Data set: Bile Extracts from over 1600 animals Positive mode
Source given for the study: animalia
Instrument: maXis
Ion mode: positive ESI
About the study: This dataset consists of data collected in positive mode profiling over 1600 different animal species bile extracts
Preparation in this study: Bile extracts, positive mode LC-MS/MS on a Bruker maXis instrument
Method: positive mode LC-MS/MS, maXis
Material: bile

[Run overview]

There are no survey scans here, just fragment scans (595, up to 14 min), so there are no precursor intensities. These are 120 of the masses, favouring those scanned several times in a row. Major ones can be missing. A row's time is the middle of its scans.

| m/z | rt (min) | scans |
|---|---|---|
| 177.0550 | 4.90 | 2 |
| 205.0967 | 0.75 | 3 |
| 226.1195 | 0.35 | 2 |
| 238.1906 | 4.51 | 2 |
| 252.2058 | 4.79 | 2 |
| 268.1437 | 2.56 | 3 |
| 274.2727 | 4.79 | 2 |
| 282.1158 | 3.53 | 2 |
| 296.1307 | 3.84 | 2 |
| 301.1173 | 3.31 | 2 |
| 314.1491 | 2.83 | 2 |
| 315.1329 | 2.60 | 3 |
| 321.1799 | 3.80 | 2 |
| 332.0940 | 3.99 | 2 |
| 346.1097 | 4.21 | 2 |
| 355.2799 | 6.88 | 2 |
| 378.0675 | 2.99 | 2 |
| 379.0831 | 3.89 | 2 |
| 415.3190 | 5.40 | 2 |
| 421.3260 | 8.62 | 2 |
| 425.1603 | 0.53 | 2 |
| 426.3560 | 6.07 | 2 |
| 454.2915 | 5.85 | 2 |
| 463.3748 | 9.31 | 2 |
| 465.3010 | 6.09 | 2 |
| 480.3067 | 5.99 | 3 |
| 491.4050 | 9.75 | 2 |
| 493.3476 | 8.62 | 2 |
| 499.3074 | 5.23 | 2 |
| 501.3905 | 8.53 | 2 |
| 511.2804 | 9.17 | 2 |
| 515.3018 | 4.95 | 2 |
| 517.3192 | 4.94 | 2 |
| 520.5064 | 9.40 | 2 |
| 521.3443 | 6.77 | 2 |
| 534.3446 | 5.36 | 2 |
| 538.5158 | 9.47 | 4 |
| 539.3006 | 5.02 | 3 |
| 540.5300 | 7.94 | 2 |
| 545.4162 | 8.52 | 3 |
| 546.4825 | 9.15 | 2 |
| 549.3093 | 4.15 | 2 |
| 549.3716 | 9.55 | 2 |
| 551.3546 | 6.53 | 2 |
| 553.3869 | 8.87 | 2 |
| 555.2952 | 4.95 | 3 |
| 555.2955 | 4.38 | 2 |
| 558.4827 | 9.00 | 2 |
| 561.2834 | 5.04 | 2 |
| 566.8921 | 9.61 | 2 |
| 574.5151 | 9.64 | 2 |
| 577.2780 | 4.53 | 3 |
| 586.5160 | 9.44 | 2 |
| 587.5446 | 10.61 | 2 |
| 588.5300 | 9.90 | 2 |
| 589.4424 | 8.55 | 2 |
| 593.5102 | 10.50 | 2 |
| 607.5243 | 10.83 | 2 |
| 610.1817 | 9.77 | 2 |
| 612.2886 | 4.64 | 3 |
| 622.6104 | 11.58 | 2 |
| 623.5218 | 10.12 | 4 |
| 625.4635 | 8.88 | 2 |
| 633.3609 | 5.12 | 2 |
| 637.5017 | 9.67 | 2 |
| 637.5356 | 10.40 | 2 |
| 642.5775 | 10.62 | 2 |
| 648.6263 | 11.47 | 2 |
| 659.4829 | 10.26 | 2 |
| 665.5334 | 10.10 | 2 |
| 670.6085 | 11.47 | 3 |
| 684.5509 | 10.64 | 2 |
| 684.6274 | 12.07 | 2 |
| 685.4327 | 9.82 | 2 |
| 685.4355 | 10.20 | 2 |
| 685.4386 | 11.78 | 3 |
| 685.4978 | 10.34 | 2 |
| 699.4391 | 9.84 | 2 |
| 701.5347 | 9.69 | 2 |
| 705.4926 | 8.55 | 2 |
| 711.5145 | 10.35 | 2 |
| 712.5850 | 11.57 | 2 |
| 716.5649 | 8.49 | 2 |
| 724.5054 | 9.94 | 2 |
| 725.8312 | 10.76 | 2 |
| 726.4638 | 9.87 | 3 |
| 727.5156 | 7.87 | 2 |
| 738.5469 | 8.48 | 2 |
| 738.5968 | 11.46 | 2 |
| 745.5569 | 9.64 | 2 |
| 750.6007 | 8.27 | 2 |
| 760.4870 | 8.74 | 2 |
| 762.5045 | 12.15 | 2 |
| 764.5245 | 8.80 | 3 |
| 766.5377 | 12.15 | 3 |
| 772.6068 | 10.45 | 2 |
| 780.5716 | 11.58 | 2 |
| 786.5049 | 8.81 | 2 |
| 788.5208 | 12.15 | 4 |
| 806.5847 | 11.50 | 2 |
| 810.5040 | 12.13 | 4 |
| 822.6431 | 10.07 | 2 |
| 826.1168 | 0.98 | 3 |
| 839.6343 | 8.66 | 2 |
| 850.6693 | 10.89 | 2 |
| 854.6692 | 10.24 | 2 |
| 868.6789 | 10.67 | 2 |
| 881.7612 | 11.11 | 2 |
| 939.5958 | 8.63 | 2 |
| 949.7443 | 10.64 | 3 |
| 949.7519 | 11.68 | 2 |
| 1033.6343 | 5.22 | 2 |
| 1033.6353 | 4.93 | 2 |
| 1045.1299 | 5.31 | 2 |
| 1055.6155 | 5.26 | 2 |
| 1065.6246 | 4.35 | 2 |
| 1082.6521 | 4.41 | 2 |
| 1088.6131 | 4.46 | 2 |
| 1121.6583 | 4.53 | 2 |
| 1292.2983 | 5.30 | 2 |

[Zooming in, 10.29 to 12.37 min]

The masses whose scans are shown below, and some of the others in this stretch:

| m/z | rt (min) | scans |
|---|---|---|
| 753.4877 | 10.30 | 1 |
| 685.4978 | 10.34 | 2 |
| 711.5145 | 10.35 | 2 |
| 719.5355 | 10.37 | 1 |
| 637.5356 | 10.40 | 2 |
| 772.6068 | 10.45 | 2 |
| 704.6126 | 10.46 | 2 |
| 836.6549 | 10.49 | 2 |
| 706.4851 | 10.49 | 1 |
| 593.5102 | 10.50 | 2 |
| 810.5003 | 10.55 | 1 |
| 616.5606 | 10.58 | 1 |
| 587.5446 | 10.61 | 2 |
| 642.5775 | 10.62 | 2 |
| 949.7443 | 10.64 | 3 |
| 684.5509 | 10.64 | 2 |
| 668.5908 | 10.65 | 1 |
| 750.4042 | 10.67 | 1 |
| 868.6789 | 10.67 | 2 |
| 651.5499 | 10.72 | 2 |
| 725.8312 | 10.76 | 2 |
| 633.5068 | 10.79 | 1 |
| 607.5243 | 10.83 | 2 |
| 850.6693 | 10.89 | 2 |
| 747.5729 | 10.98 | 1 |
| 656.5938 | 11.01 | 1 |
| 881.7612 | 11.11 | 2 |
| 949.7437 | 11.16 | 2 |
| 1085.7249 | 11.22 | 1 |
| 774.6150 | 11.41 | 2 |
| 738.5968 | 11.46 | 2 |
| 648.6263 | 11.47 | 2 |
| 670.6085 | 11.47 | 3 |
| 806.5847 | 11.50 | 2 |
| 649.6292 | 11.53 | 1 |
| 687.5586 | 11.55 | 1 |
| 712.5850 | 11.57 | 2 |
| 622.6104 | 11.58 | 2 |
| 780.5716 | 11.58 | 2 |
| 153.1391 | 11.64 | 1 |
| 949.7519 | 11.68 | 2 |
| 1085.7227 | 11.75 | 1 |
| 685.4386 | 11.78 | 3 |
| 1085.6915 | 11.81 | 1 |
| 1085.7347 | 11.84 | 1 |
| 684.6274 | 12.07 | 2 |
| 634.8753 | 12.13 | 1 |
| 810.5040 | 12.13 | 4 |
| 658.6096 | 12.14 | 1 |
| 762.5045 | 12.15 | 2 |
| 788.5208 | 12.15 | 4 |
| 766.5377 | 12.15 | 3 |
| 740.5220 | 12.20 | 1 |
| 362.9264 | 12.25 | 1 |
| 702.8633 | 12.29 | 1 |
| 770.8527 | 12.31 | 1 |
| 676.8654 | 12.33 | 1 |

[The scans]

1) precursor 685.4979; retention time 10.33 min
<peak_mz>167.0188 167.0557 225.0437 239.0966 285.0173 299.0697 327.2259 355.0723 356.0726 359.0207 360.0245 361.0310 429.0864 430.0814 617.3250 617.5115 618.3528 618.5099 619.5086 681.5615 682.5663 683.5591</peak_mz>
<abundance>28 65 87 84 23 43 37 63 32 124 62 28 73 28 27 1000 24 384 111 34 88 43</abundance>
Likely inorganic or metal-containing ion. This scan alone may not settle the call.

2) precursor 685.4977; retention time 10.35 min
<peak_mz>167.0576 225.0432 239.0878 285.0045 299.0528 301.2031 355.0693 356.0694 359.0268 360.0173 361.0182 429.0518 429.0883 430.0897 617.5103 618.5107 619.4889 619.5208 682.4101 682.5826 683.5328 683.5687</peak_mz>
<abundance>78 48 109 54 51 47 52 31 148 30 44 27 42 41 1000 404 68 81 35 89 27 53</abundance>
Likely siloxane background ion. This scan alone may not settle the call.

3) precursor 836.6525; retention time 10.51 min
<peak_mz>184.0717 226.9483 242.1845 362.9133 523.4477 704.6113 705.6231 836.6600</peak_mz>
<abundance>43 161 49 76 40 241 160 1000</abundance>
Precursor loses C5H8O4 to 704.6113. Best ion formula, uncertain: C49H91NO7P+. This scan alone may not settle the call.

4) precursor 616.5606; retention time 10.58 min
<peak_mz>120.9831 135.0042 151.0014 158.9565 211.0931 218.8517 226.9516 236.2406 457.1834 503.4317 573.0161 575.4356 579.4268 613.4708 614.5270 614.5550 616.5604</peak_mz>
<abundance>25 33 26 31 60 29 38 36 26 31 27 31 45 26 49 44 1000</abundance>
Best ion formula, uncertain: C40H74NO3+. This scan alone may not settle the call.

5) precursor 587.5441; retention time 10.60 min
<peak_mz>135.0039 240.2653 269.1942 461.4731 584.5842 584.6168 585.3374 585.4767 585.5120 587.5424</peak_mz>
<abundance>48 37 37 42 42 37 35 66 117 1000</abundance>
Likely inorganic or metal-containing ion. This scan alone may not settle the call.

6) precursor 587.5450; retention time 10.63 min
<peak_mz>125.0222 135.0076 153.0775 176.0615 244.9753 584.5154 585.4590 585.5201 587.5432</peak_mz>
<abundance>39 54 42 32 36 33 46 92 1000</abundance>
Likely inorganic or metal-containing ion. This scan alone may not settle the call.

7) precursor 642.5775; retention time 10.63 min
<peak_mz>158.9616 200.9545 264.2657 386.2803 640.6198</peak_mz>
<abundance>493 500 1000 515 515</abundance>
Best ion formula, uncertain: C42H76NO3+. This scan alone may not settle the call.

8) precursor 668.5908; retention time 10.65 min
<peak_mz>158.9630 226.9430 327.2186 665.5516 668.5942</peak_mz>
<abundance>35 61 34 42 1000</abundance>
Best ion formula, uncertain: C44H78NO3+. This scan alone may not settle the call.

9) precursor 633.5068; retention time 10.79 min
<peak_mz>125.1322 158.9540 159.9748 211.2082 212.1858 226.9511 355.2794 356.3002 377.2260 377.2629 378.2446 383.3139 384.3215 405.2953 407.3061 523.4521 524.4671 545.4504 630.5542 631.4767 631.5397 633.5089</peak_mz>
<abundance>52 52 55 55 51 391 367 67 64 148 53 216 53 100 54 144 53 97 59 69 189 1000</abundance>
Likely inorganic or metal-containing ion. This scan alone may not settle the call.

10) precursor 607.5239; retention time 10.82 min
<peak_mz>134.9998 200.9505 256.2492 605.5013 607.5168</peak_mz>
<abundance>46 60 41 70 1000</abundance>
Likely inorganic or metal-containing ion. This scan alone may not settle the call.

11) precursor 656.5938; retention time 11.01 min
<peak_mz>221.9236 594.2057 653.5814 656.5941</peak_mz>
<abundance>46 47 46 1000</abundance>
Best ion formula, uncertain: C41H79NNaO3+. Another ion of the same compound would help confirm this.

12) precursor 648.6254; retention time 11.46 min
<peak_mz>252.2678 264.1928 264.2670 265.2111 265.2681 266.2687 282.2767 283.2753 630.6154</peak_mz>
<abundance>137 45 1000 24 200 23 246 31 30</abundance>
Lipid: Cer 18:1;O2/24:1 (C42H81NO3, [M+H]+). Double-bond positions are not determined.

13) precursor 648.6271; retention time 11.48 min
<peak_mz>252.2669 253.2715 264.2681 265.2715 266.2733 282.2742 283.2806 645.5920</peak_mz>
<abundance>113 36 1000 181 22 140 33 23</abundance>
Peaks explained: 264.2681 C18H34N+, 252.2669 C17H34N+. A weak lead: Cer 42:2;O2, C42H81NO3, [M+H]+.

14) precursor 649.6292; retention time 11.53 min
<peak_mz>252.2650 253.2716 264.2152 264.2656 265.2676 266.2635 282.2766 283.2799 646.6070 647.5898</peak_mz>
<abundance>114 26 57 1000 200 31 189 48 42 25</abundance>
The ion is C42H82NO3+. What was isolated is the M+1 isotope of that ion.

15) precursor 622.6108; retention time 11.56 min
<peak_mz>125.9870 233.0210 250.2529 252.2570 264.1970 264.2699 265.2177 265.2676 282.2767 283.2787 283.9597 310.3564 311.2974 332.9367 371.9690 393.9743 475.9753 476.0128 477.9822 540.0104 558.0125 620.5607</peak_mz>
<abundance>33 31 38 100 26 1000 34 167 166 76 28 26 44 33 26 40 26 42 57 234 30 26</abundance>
Level 3: Cer 18:1;O2/22:0 | C40H79NO3 | [M+H]+. Double-bond positions are not determined.

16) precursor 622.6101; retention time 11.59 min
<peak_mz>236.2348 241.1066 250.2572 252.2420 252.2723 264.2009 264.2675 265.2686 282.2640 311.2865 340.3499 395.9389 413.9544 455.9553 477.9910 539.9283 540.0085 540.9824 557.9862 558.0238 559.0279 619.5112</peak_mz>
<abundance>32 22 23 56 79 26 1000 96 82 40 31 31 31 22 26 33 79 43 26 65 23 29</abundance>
Likely the lipid Cer 40:1;O2 (C40H79NO3, [M+H]+).

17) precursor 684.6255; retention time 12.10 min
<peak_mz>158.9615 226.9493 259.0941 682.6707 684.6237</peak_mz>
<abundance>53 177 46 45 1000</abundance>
Best ion formula, uncertain: C43H83NNaO3+. Another ion of the same compound would help confirm this.

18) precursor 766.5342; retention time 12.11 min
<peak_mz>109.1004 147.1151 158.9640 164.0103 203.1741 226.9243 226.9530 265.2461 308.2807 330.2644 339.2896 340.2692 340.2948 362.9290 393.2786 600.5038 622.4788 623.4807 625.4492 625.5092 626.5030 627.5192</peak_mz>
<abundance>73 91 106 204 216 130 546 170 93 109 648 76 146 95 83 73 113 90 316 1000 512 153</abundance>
Likely the lipid PE 38:5 (C43H76NO8P, [M+H]+).

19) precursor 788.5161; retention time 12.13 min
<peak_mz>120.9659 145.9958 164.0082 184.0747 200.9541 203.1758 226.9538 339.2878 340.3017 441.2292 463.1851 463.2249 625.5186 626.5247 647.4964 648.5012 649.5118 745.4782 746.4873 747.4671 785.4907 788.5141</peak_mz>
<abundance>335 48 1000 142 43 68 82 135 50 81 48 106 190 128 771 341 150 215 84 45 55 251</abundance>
Elutes with scan 18, and together they fit one molecule, C43H76NO8P, as [M+H]+ there and [M+Na]+ here. Without that clue: Precursor loses C2H8NO4P to 647.4964. Best ion formula, uncertain: C45H75NO8P+. This scan alone may not settle the call.

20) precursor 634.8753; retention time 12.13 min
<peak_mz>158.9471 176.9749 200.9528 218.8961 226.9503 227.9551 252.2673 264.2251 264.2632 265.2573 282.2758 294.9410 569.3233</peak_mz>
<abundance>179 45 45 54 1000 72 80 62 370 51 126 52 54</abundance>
Likely salt cluster ion. This scan alone may not settle the call.

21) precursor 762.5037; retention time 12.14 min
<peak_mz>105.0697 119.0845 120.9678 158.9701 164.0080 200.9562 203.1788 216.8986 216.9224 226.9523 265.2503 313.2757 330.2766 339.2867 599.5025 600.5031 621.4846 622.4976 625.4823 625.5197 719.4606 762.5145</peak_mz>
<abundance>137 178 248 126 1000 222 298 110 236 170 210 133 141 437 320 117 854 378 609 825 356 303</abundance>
Precursor loses C2H8NO4P to 621.4846. Best ion formula, uncertain: C41H74NNaO8P+.

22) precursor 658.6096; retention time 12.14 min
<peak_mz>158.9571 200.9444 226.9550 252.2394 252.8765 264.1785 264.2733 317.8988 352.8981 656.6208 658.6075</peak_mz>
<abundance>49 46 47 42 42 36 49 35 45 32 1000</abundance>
Best ion formula, uncertain: C43H80NO3+. This scan alone may not settle the call.

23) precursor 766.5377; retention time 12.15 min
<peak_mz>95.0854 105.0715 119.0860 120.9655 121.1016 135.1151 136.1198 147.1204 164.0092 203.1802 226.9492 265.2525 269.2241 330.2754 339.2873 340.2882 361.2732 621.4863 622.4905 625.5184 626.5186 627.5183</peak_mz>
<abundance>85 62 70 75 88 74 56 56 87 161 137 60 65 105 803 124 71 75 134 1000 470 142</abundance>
Peaks explained: 339.2873 C21H39O3+, 203.1802 C15H23+. phosphatidylethanolamine; PE 38:5; C43H76NO8P; [M+H]+.

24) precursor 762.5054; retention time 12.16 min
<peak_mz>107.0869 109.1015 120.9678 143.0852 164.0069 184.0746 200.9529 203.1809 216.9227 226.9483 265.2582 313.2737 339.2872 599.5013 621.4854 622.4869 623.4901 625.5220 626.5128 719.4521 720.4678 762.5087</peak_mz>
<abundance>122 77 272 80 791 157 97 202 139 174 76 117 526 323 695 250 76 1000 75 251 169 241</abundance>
Fragments: 625.5220 C39H70NaO4+, 313.2737 C19H37O3+, 203.1809 C15H23+, 164.0069 C2H8NNaO4P+, 120.9678 C2H2O4P+, 107.0869 C8H11+. The ion is C41H74NNaO8P+. Likely class: Glycerophospholipids.

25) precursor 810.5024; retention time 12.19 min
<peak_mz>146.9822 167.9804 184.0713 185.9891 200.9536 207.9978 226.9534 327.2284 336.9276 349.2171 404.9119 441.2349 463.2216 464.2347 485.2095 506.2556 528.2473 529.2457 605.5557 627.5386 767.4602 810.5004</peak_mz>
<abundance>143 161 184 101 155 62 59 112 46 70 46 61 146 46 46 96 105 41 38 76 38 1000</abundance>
Appears at about the same time as scan 18, and the two masses fit one molecule, C43H76NO8P, as [M+H]+ there and [M+2Na-H]+ here. Going by this scan only: Best ion formula, uncertain: C45H74NNaO8P+. Another ion of the same compound would help confirm this.

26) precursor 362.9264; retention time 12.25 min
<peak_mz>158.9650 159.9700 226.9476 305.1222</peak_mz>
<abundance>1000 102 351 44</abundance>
Likely salt cluster ion.

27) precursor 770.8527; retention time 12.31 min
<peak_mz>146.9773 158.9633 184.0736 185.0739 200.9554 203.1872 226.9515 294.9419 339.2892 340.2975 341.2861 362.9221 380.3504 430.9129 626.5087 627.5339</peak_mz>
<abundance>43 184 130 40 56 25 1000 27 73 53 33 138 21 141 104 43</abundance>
Likely salt cluster ion.

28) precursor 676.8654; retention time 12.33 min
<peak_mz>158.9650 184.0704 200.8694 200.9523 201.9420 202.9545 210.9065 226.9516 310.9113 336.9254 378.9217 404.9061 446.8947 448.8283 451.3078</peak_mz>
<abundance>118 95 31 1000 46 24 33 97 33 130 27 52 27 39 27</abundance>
Likely inorganic or metal-containing ion.

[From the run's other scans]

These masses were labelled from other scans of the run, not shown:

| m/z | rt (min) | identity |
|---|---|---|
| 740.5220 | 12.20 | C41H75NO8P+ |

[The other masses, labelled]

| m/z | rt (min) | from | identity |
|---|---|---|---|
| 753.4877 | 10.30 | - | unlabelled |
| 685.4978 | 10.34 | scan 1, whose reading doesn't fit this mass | unlabelled |
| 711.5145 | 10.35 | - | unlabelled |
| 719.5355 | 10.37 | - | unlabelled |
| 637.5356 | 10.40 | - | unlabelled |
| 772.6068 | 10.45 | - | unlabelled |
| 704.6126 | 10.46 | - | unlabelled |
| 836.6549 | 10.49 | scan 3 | tentatively C49H91NO7P+ |
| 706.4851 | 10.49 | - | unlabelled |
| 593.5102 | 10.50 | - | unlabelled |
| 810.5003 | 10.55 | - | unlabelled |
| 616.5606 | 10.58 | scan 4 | tentatively C40H74NO3+ |
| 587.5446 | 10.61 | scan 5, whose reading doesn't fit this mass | unlabelled |
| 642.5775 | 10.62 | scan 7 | tentatively C42H76NO3+ |
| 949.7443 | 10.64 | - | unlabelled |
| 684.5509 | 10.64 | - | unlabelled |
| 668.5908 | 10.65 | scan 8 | tentatively C44H78NO3+ |
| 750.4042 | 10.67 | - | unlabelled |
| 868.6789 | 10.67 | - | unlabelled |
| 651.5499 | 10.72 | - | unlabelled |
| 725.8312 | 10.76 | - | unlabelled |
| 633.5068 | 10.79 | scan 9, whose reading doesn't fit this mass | unlabelled |
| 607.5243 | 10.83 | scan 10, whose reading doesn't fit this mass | unlabelled |
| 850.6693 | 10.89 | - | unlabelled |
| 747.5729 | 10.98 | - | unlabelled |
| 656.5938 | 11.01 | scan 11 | tentatively C41H79NNaO3+ |
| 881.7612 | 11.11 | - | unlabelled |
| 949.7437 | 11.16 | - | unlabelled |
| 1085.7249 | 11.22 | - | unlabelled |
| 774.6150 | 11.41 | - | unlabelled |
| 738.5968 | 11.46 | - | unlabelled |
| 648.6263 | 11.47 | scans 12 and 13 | Cer 18:1;O2/24:1, C42H81NO3 [M+H]+ |
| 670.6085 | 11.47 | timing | probably [M+Na]+ of the molecule that gives 648.6263 (Cer 18:1;O2/24:1) |
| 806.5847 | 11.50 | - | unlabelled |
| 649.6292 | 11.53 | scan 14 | perhaps an isotope peak of C42H82NO3+ |
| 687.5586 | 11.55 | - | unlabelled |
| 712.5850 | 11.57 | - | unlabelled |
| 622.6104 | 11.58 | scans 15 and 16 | Cer 18:1;O2/22:0, C40H79NO3 [M+H]+ |
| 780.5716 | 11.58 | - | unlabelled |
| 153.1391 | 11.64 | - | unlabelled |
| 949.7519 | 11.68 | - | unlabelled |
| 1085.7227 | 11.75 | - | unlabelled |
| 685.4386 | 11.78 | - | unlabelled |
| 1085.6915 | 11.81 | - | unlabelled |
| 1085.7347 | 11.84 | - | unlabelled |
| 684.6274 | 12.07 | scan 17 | tentatively C43H83NNaO3+ |
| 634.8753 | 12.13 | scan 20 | probably a salt cluster ion |
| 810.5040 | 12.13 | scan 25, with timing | tentatively C45H74NNaO8P+, though it may just be [M+2Na-H]+ of the molecule that gives 766.5377 (likely PE 38:5) |
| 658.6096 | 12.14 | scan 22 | tentatively C43H80NO3+ |
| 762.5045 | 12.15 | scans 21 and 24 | tentatively C41H74NNaO8P+ |
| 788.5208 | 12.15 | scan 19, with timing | tentatively C45H75NO8P+, though it may just be [M+Na]+ of the molecule that gives 766.5377 (likely PE 38:5) |
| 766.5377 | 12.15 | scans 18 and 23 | likely PE 38:5, C43H76NO8P [M+H]+ |
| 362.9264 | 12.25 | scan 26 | probably a salt cluster ion |
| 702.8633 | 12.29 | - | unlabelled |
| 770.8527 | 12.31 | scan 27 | probably a salt cluster ion |
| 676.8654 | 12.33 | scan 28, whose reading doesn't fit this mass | unlabelled |

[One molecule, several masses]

- At 11.47 min, 2 masses probably come from one molecule, Cer 18:1;O2/24:1 (C42H81NO3): 648.6263 [M+H]+ and 670.6085 [M+Na]+.